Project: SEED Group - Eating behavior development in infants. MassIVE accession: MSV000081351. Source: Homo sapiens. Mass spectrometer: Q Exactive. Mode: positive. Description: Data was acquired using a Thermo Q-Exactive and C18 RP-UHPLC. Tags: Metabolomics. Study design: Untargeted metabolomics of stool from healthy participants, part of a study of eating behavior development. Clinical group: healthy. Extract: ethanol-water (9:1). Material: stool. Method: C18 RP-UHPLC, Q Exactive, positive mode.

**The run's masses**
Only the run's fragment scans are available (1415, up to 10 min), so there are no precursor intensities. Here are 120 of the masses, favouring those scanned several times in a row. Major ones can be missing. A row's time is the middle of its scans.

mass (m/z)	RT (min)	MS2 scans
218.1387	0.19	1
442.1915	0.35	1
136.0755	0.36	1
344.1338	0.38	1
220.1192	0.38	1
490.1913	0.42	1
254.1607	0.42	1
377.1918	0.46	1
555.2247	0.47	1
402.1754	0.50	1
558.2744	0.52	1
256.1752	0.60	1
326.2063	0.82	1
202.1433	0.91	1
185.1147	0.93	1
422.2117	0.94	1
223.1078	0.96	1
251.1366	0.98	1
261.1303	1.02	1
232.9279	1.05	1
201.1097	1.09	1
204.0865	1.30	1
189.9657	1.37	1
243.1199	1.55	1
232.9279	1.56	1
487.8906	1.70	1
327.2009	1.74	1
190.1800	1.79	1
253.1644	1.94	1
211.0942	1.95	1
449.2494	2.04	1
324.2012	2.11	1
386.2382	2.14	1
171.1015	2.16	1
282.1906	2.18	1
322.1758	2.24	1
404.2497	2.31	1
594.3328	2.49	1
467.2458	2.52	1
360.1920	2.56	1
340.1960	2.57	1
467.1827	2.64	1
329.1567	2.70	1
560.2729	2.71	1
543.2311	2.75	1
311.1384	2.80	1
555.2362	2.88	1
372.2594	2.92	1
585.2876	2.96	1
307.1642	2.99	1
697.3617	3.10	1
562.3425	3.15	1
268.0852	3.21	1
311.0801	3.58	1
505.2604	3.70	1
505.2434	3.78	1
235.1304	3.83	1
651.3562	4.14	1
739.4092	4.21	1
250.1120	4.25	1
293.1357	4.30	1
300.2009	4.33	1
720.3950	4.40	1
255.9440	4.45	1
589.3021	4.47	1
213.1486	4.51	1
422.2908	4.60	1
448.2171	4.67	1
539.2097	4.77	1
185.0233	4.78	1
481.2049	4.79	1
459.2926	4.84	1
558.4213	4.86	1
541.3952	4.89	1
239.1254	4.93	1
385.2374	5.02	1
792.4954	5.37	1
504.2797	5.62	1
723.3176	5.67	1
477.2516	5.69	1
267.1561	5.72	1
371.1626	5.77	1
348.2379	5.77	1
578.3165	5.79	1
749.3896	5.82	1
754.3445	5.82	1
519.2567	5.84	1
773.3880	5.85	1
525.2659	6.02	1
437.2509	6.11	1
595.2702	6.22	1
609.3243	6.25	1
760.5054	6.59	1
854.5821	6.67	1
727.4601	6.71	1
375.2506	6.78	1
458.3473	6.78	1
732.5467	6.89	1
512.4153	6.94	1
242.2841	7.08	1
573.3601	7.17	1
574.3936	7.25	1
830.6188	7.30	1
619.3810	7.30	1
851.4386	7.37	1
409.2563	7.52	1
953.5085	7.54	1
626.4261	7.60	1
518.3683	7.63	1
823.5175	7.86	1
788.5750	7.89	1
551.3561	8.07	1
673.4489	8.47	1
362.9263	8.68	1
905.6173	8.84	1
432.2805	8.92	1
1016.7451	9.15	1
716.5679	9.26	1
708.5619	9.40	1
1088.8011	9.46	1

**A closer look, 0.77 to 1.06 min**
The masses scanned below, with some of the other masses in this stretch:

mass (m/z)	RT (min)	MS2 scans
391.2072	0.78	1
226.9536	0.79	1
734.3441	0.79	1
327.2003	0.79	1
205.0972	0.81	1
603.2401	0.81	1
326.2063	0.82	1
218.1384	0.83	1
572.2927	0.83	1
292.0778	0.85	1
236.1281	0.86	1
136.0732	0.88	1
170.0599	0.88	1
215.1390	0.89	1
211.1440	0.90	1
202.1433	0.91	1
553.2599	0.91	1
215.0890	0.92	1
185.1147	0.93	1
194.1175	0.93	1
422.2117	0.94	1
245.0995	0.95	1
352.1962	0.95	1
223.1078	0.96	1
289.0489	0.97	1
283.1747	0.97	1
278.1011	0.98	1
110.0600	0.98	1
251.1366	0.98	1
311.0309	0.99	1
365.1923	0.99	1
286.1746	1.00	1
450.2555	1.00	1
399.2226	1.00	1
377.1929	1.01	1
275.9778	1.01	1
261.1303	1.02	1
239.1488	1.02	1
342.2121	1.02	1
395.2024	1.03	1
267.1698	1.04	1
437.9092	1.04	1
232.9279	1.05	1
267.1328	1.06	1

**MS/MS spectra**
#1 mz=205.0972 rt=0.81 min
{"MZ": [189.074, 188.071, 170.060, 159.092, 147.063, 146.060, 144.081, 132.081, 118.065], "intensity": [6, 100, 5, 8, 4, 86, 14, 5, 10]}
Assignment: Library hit: Tryptophan; C11H12N2O2; [M+H]+; NC(Cc1c[nH]c2ccccc12)C(=O)O. The isomer O=C(O)CNCc1c[nH]c2ccccc12 fits about as well.
Peak formulas, by exact mass: m/z 188.071 C11H10NO2+ loss of NH3; m/z 170.060 C11H8NO+ loss of H2O + NH3; m/z 159.092 C10H11N2+ loss of CH2O2; m/z 146.060 C9H8NO+ loss of C2H5NO; m/z 144.081 C10H10N+ loss of CH3NO2; m/z 132.081 C9H10N+ loss of C2H3NO2; m/z 118.065 C8H8N+ loss of C3H5NO2

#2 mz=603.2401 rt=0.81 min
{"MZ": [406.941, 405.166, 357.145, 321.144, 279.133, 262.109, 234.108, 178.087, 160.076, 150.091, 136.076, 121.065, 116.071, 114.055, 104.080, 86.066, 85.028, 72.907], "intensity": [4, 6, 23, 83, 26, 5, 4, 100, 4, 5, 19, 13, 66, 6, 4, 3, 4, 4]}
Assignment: Low-mass fragments fit 136.076 C8H10NO+, 121.065 C8H9O+, 116.071 C5H10NO2+, 114.055 C5H8NO2+. Often a marker: 136.076 (tyrosine immonium); isomers are possible.

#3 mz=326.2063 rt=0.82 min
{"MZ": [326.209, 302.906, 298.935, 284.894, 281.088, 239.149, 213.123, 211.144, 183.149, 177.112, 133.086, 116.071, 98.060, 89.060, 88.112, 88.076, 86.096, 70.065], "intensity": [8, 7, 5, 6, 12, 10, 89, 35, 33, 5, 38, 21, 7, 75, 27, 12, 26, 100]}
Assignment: C16H28N3O4+; most likely C16H27N3O4 as [M+H]+. No structure assigned.
Peak formulas, by exact mass: m/z 326.209 C16H28N3O4+ (precursor); m/z 213.123 C10H17N2O3+ loss of C6H11NO; m/z 211.144 C11H19N2O2+ loss of C5H9NO2; m/z 183.149 C10H19N2O+ loss of C6H9NO3; m/z 116.071 C5H10NO2+; m/z 98.060 C5H8NO+; m/z 88.112 C5H14N+; m/z 88.076 C4H10NO+; m/z 86.096 C5H12N+; m/z 70.065 C4H8N+
Chance of each structure for C16H27N3O4 [M+H]+: Ile-Pro-Pro, CCC(C)C(N)C(=O)N1CCCC1C(=O)N1CCCC1C(=O)O 0.22; Leu-Pro-Pro, CC(C)CC(N)C(=O)N1CCCC1C(=O)N1CCCC1C(=O)O 0.14; other 0.64

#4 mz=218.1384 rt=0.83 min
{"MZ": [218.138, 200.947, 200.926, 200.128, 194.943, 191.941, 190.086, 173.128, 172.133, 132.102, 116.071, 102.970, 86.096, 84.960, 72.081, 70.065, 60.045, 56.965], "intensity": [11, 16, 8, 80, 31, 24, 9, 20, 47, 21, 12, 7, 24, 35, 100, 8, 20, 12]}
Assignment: Ion formula C10H20NO4+; adduct and structure open.
Peak formulas, by exact mass: m/z 218.138 C10H20NO4+ (precursor); m/z 200.128 C10H18NO3+ loss of H2O; m/z 172.133 C9H18NO2+ loss of CH2O2; m/z 132.102 C6H14NO2+ loss of C4H6O2; m/z 116.071 C5H10NO2+ loss of C5H10O2; m/z 86.096 C5H12N+ loss of C5H8O4; m/z 72.081 C4H10N+ loss of C6H10O4; m/z 70.065 C4H8N+ loss of C6H12O4; m/z 60.045 C2H6NO+ loss of C8H14O3

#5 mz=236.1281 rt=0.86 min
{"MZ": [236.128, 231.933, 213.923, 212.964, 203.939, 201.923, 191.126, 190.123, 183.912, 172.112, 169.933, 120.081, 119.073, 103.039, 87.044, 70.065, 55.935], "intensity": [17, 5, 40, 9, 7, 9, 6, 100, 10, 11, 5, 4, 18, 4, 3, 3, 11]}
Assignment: C13H18NO3+; most likely C13H17NO3 as [M+H]+. No structure assigned.
Peak formulas, by exact mass: m/z 236.128 C13H18NO3+ (precursor); m/z 190.123 C12H16NO+ loss of CH2O2; m/z 172.112 C12H14N+ loss of CH2O2 + H2O; m/z 120.081 C8H10N+ loss of C5H8O3; m/z 119.073 C8H9N+•
Chance of each structure for C13H17NO3 [M+H]+: CC(=O)C(C)NC(Cc1ccccc1)C(=O)O (in silico) 0.11; other 0.89

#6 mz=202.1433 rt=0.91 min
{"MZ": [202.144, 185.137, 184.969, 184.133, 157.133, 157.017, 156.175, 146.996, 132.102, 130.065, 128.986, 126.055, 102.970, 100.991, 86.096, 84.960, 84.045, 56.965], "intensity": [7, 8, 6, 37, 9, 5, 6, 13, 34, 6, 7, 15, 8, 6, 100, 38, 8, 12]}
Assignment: C10H20NO3+; most likely C10H19NO3 as [M+H]+. No structure assigned.
Peak formulas, by exact mass: m/z 202.144 C10H20NO3+ (precursor); m/z 184.133 C10H18NO2+ loss of H2O; m/z 132.102 C6H14NO2+ loss of C4H6O; m/z 86.096 C5H12N+ loss of C5H8O3; m/z 84.045 C4H6NO+ loss of C6H14O2

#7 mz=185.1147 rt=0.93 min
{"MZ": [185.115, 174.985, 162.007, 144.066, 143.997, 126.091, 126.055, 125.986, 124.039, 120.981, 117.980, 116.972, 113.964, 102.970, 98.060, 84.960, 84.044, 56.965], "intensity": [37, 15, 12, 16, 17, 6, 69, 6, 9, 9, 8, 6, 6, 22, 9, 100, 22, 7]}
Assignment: Ion formula C8H18NaO3+; adduct and structure open. Another ion of the same compound would help confirm this. Some main peaks are unassigned, so the spectrum may be mixed.

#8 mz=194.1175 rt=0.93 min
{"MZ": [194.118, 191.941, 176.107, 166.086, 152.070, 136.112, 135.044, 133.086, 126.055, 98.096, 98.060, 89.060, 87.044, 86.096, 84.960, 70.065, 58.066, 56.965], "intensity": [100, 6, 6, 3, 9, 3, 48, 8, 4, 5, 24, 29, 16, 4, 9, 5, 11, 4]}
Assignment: Ion formula C11H16NO2+; adduct and structure open.
Peak formulas, by exact mass: m/z 194.118 C11H16NO2+ (precursor); m/z 176.107 C11H14NO+ loss of H2O; m/z 166.086 C9H12NO2+ loss of C2H4; m/z 152.070 C8H10NO2+ loss of C3H6; m/z 136.112 C9H14N+ loss of C2H2O2; m/z 135.044 C8H7O2+ loss of C3H9N; m/z 126.055 C6H8NO2+ loss of C5H8; m/z 98.096 C6H12N+ loss of C5H4O2; m/z 98.060 C5H8NO+ loss of C6H8O; m/z 87.044 C4H7O2+ loss of C7H9N; m/z 86.096 C5H12N+ loss of C6H4O2; m/z 70.065 C4H8N+ loss of C7H8O2; m/z 58.066 C3H8N+ loss of C8H8O2

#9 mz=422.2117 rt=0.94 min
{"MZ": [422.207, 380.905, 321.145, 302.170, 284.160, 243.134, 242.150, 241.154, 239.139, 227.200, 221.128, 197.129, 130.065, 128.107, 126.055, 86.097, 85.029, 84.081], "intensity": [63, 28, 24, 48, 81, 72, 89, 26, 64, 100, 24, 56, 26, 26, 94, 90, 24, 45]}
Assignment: Low-mass fragments fit 130.065 C9H8N+, 128.107 C7H14NO+, 126.055 C6H8NO2+, 86.097 C5H12N+, 85.029 C4H5O2+, 84.081 C5H10N+. Often a marker: 130.065 (indole methylene), 86.097 (leucine or isoleucine immonium), 84.081 (lysine or pipecolate immonium); isomers are possible.

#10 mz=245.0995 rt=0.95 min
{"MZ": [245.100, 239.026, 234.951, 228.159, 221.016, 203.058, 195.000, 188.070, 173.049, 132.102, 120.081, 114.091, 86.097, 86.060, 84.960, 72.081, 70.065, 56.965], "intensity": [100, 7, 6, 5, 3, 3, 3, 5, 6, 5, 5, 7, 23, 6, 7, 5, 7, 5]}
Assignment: Low-mass fragments fit 120.081 C8H10N+, 114.091 C6H12NO+, 86.097 C5H12N+, 86.060 C4H8NO+, 72.081 C4H10N+, 70.065 C4H8N+. Often a marker: 120.081 (phenylalanine immonium), 86.097 (leucine or isoleucine immonium), 70.065 (proline immonium); isomers are possible.

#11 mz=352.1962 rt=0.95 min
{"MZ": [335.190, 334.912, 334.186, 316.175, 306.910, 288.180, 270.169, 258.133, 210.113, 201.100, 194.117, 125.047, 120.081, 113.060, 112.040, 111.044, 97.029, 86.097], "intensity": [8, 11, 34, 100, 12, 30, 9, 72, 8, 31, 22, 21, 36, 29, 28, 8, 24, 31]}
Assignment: C15H30NO8+; most likely C15H29NO8 as [M+H]+. No structure assigned.
Peak formulas, by exact mass: m/z 334.186 C15H28NO7+ loss of H2O; m/z 316.175 C15H26NO6+ loss of 2 H2O; m/z 288.180 C14H26NO5+ loss of CH2O2 + H2O; m/z 270.169 C14H24NO4+; m/z 258.133 C12H20NO5+; m/z 125.047 C6H7NO2+•; m/z 120.081 C8H10N+; m/z 113.060 C6H9O2+; m/z 112.040 C5H6NO2+; m/z 111.044 C6H7O2+; m/z 97.029 C5H5O2+; m/z 86.097 C5H12N+

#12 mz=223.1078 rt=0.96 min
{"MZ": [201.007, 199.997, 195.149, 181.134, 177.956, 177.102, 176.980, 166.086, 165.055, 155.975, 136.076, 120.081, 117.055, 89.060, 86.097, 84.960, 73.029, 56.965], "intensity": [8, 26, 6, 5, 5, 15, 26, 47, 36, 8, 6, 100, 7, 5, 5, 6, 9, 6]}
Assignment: Tentatively Glycyl-phenylalanine, NCC(=O)NC(Cc1ccccc1)C(=O)O or a related isomer (C11H14N2O3, [M+H]+).
Peak formulas, by exact mass: m/z 177.102 C10H13N2O+ loss of CH2O2; m/z 166.086 C9H12NO2+ loss of C2H3NO; m/z 165.055 C9H9O3+ loss of C2H6N2; m/z 136.076 C8H10NO+ loss of C3H5NO2; m/z 120.081 C8H10N+ loss of C3H5NO3; m/z 117.055 C5H9O3+ loss of C6H6N2; m/z 86.097 C5H12N+ loss of C6H3NO3; m/z 73.029 C3H5O2+ loss of C8H10N2O

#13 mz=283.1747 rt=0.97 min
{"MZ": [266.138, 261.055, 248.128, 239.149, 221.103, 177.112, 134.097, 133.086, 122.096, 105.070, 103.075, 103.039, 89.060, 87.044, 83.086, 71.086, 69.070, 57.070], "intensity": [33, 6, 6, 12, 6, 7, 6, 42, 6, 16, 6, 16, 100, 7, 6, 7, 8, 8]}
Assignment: Likely Hexaethylene glycol, OCCOCCOCCOCCOCCOCCO (C12H26O7, [M+H]+).
Peak formulas, by exact mass: m/z 239.149 C10H23O6+ loss of C2H4O; m/z 221.103 C9H17O6+; m/z 177.112 C8H17O4+ from *CCOCCOCCOCCO; m/z 105.070 C8H9+; m/z 103.075 C5H11O2+ loss of C7H16O5; m/z 103.039 C4H7O3+; m/z 89.060 C4H9O2+ from *CCOCCO; m/z 87.044 C4H7O2+; m/z 83.086 C6H11+; m/z 71.086 C5H11+; m/z 69.070 C5H9+; m/z 57.070 C4H9+
Chance of each structure for C12H26O7 [M+H]+: Hexaethylene glycol, OCCOCCOCCOCCOCCOCCO 0.76; other 0.24

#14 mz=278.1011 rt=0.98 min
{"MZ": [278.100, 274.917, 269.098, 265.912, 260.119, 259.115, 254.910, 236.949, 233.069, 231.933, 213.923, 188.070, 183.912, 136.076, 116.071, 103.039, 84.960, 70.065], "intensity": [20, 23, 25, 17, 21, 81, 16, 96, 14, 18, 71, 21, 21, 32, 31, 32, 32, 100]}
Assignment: Low-mass fragments fit 136.076 C8H10NO+, 116.071 C5H10NO2+, 103.039 C4H7O3+, 70.065 C4H8N+. Often a marker: 136.076 (tyrosine immonium), 70.065 (proline immonium); isomers are possible.

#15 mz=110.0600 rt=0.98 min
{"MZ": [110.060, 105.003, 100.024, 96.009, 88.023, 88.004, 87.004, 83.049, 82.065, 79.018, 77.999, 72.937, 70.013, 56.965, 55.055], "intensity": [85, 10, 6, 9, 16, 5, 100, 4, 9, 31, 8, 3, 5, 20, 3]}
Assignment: Best ion formula, uncertain: C6H8NO+. This scan alone may not settle the call. Some main peaks are unassigned, so the spectrum may be mixed.

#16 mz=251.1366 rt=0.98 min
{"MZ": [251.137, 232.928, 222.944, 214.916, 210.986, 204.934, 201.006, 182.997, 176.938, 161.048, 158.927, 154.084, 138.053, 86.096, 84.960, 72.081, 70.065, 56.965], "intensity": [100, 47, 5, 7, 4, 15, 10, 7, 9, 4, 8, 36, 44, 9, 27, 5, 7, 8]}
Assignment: C11H20N2NaO3+; most likely C11H20N2O3 as [M+Na]+. No structure assigned.

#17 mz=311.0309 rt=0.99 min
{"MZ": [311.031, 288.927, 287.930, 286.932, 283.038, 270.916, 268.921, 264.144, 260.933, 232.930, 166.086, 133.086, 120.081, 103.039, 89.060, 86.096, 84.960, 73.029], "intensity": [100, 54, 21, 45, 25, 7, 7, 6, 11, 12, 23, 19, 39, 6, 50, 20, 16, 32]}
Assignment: Low-mass fragments fit 103.039 C4H7O3+, 89.060 C4H9O2+, 86.096 C5H12N+, 73.029 C3H5O2+. Often a marker: 89.060 (polyethylene glycol unit), 86.096 (leucine or isoleucine immonium); isomers are possible.

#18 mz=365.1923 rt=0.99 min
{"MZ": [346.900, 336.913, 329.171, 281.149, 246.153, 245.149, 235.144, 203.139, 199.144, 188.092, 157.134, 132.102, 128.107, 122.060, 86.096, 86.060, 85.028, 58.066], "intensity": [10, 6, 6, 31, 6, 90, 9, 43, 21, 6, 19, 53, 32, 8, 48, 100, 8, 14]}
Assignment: C15H29N2O8+; most likely C15H28N2O8 as [M+H]+. No structure assigned.
Peak formulas, by exact mass: m/z 329.171 C15H25N2O6+ loss of 2 H2O; m/z 281.149 C14H21N2O4+; m/z 245.149 C11H21N2O4+ loss of C4H8O4; m/z 235.144 C13H19N2O2+; m/z 203.139 C9H19N2O3+ loss of C6H10O5; m/z 199.144 C10H19N2O2+ loss of C5H10O6; m/z 188.092 C8H14NO4+ loss of C7H15NO4; m/z 157.134 C8H17N2O+; m/z 132.102 C6H14NO2+; m/z 128.107 C7H14NO+; m/z 122.060 C7H8NO+; m/z 86.096 C5H12N+; m/z 86.060 C4H8NO+; m/z 85.028 C4H5O2+; m/z 58.066 C3H8N+

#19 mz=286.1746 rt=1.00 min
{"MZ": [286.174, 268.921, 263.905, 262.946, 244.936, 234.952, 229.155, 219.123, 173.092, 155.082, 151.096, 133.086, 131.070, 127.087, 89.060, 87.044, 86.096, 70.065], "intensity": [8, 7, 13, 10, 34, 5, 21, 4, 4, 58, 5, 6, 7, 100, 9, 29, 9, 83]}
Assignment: C13H24N3O4+; most likely C13H23N3O4 as [M+H]+. No structure assigned.
Peak formulas, by exact mass: m/z 286.174 C13H24N3O4+ (precursor); m/z 229.155 C11H21N2O3+ loss of C2H3NO; m/z 173.092 C7H13N2O3+ loss of C6H11NO; m/z 155.082 C7H11N2O2+ loss of C6H13NO2; m/z 151.096 C6H15O4+ loss of C7H9N3; m/z 131.070 C6H11O3+ loss of C7H13N3O; m/z 127.087 C6H11N2O+ loss of C7H13NO3; m/z 89.060 C4H9O2+ loss of C9H15N3O2; m/z 87.044 C4H7O2+ loss of C9H17N3O2; m/z 86.096 C5H12N+; m/z 70.065 C4H8N+

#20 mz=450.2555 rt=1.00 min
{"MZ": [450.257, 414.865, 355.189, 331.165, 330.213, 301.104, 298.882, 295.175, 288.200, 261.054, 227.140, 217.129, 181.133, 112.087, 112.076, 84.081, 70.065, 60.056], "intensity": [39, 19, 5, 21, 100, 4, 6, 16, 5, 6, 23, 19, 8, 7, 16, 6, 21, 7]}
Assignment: Formula candidates: C18H36N5O8+, score 0.11. Low-mass fragments fit 112.087 C5H10N3+, 112.076 C6H10NO+, 84.081 C5H10N+, 70.065 C4H8N+. Often a marker: 70.065 (proline immonium); isomers are possible.

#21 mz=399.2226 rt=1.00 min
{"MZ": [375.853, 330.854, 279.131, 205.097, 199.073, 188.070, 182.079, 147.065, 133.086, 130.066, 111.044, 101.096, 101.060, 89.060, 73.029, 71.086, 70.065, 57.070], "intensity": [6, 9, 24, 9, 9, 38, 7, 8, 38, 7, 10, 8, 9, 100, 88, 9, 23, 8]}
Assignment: Low-mass fragments fit 147.065 C6H11O4+, 111.044 C6H7O2+, 101.096 C6H13O+, 101.060 C5H9O2+, 89.060 C4H9O2+, 73.029 C3H5O2+, 71.086 C5H11+, 70.065 C4H8N+, 57.070 C4H9+. Often a marker: 89.060 (polyethylene glycol unit), 70.065 (proline immonium); isomers are possible.

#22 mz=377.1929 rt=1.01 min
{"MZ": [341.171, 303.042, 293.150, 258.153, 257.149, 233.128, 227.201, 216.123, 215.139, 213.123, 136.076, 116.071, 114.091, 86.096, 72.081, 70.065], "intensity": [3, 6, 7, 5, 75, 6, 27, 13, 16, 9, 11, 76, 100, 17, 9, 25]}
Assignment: Neutral losses: C6H10O5 to 215.139. Low-mass fragments fit 136.076 C8H10NO+, 116.071 C5H10NO2+, 114.091 C6H12NO+, 86.096 C5H12N+, 72.081 C4H10N+, 70.065 C4H8N+. Often a marker: 86.096 (leucine or isoleucine immonium), 70.065 (proline immonium); isomers are possible.

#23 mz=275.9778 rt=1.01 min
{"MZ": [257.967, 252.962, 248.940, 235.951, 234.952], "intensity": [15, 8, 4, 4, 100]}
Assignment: Likely inorganic or metal-containing ion.

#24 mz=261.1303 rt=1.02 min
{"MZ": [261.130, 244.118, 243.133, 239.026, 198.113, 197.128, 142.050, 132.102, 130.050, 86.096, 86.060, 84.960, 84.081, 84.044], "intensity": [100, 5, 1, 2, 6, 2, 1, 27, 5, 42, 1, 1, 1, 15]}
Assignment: Low-mass fragments fit 132.102 C6H14NO2+, 86.096 C5H12N+, 84.044 C4H6NO+. Often a marker: 86.096 (leucine or isoleucine immonium), 84.044 (glutamate or glutamine fragment); isomers are possible.

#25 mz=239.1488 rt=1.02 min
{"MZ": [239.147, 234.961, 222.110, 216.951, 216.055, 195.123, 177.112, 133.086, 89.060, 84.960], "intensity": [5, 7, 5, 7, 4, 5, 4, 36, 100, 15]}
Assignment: Ion formula C10H23O6+; adduct and structure open. May be an in-source fragment.
Peak formulas, by exact mass: m/z 239.147 C10H23O6+ (precursor); m/z 195.123 C8H19O5+ loss of C2H4O; m/z 89.060 C4H9O2+ loss of C6H14O4

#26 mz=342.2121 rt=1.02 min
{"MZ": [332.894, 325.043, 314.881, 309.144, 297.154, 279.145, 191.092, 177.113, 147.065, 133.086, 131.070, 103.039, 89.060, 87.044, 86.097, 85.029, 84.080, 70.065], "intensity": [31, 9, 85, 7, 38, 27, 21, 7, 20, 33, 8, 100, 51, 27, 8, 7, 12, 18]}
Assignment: C14H32NO8+; most likely C14H28O8 as [M+NH4]+. No structure assigned. This scan alone may not settle the call.
Peak formulas, by exact mass: m/z 297.154 C12H25O8+ loss of C2H7N; m/z 147.065 C6H11O4+; m/z 131.070 C6H11O3+; m/z 103.039 C4H7O3+; m/z 89.060 C4H9O2+; m/z 87.044 C4H7O2+; m/z 85.029 C4H5O2+

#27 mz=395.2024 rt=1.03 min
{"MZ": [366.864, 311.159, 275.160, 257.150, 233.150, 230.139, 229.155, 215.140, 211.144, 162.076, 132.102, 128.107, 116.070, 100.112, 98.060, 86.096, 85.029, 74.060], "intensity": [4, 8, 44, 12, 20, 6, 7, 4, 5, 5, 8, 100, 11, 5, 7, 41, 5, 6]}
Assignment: Best ion formula, uncertain: C16H31N2O9+.
Peak formulas, by exact mass: m/z 311.159 C15H23N2O5+; m/z 275.160 C12H23N2O5+ loss of C4H8O4; m/z 257.150 C12H21N2O4+ loss of C4H10O5; m/z 233.150 C10H21N2O4+ loss of C6H10O5; m/z 230.139 C11H20NO4+ loss of C5H11NO5; m/z 229.155 C11H21N2O3+ loss of C5H10O6; m/z 215.140 C10H19N2O3+ loss of C6H12O6; m/z 211.144 C11H19N2O2+ loss of C5H12O7; m/z 162.076 C6H12NO4+; m/z 132.102 C6H14NO2+; m/z 128.107 C7H14NO+; m/z 116.070 C5H10NO2+; m/z 100.112 C6H14N+; m/z 98.060 C5H8NO+; m/z 86.096 C5H12N+; m/z 85.029 C4H5O2+; m/z 74.060 C3H8NO+

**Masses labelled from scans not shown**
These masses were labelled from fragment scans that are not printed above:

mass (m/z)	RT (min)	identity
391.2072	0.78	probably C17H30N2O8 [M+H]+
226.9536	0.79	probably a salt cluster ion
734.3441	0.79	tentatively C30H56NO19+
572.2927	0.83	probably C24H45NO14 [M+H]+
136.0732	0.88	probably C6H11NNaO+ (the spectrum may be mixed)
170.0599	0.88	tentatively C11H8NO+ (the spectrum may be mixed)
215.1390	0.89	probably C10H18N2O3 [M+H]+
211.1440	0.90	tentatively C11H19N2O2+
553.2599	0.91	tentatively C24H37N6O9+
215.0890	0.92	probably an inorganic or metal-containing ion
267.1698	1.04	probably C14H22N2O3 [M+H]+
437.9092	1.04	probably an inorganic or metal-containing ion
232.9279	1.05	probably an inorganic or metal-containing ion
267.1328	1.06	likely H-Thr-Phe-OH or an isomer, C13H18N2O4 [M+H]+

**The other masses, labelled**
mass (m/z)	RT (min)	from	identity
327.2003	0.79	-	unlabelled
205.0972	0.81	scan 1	putatively Tryptophan or an isomer, C11H12N2O2 [M+H]+
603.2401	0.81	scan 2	unlabelled
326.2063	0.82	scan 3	probably C16H27N3O4 [M+H]+
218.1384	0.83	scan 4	C10H20NO4+
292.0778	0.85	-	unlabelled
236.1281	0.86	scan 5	probably C13H17NO3 [M+H]+
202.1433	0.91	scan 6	probably C10H19NO3 [M+H]+
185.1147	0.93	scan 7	probably C8H18NaO3+ (the spectrum may be mixed)
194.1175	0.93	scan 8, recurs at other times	C11H16NO2+ (perhaps background, or a peak's tail)
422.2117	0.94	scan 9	unlabelled
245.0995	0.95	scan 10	unlabelled
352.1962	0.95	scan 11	probably C15H29NO8 [M+H]+
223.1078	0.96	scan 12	tentatively Glycyl-phenylalanine or an isomer, C11H14N2O3 [M+H]+
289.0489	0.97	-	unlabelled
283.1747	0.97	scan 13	likely Hexaethylene glycol, C12H26O7 [M+H]+, usually a lab contaminant
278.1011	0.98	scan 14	unlabelled
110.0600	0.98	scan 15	tentatively C6H8NO+ (the spectrum may be mixed)
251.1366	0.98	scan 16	probably C11H20N2O3 [M+Na]+
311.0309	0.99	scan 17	unlabelled
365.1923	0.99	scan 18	probably C15H28N2O8 [M+H]+
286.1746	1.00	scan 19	probably C13H23N3O4 [M+H]+
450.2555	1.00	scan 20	unlabelled
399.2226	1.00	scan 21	unlabelled
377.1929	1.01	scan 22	unlabelled
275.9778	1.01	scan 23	probably an inorganic or metal-containing ion
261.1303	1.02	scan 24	unlabelled
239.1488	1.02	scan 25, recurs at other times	C10H23O6+ (perhaps background, or a peak's tail)
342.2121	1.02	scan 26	probably C14H28O8 [M+NH4]+
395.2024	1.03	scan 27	tentatively C16H31N2O9+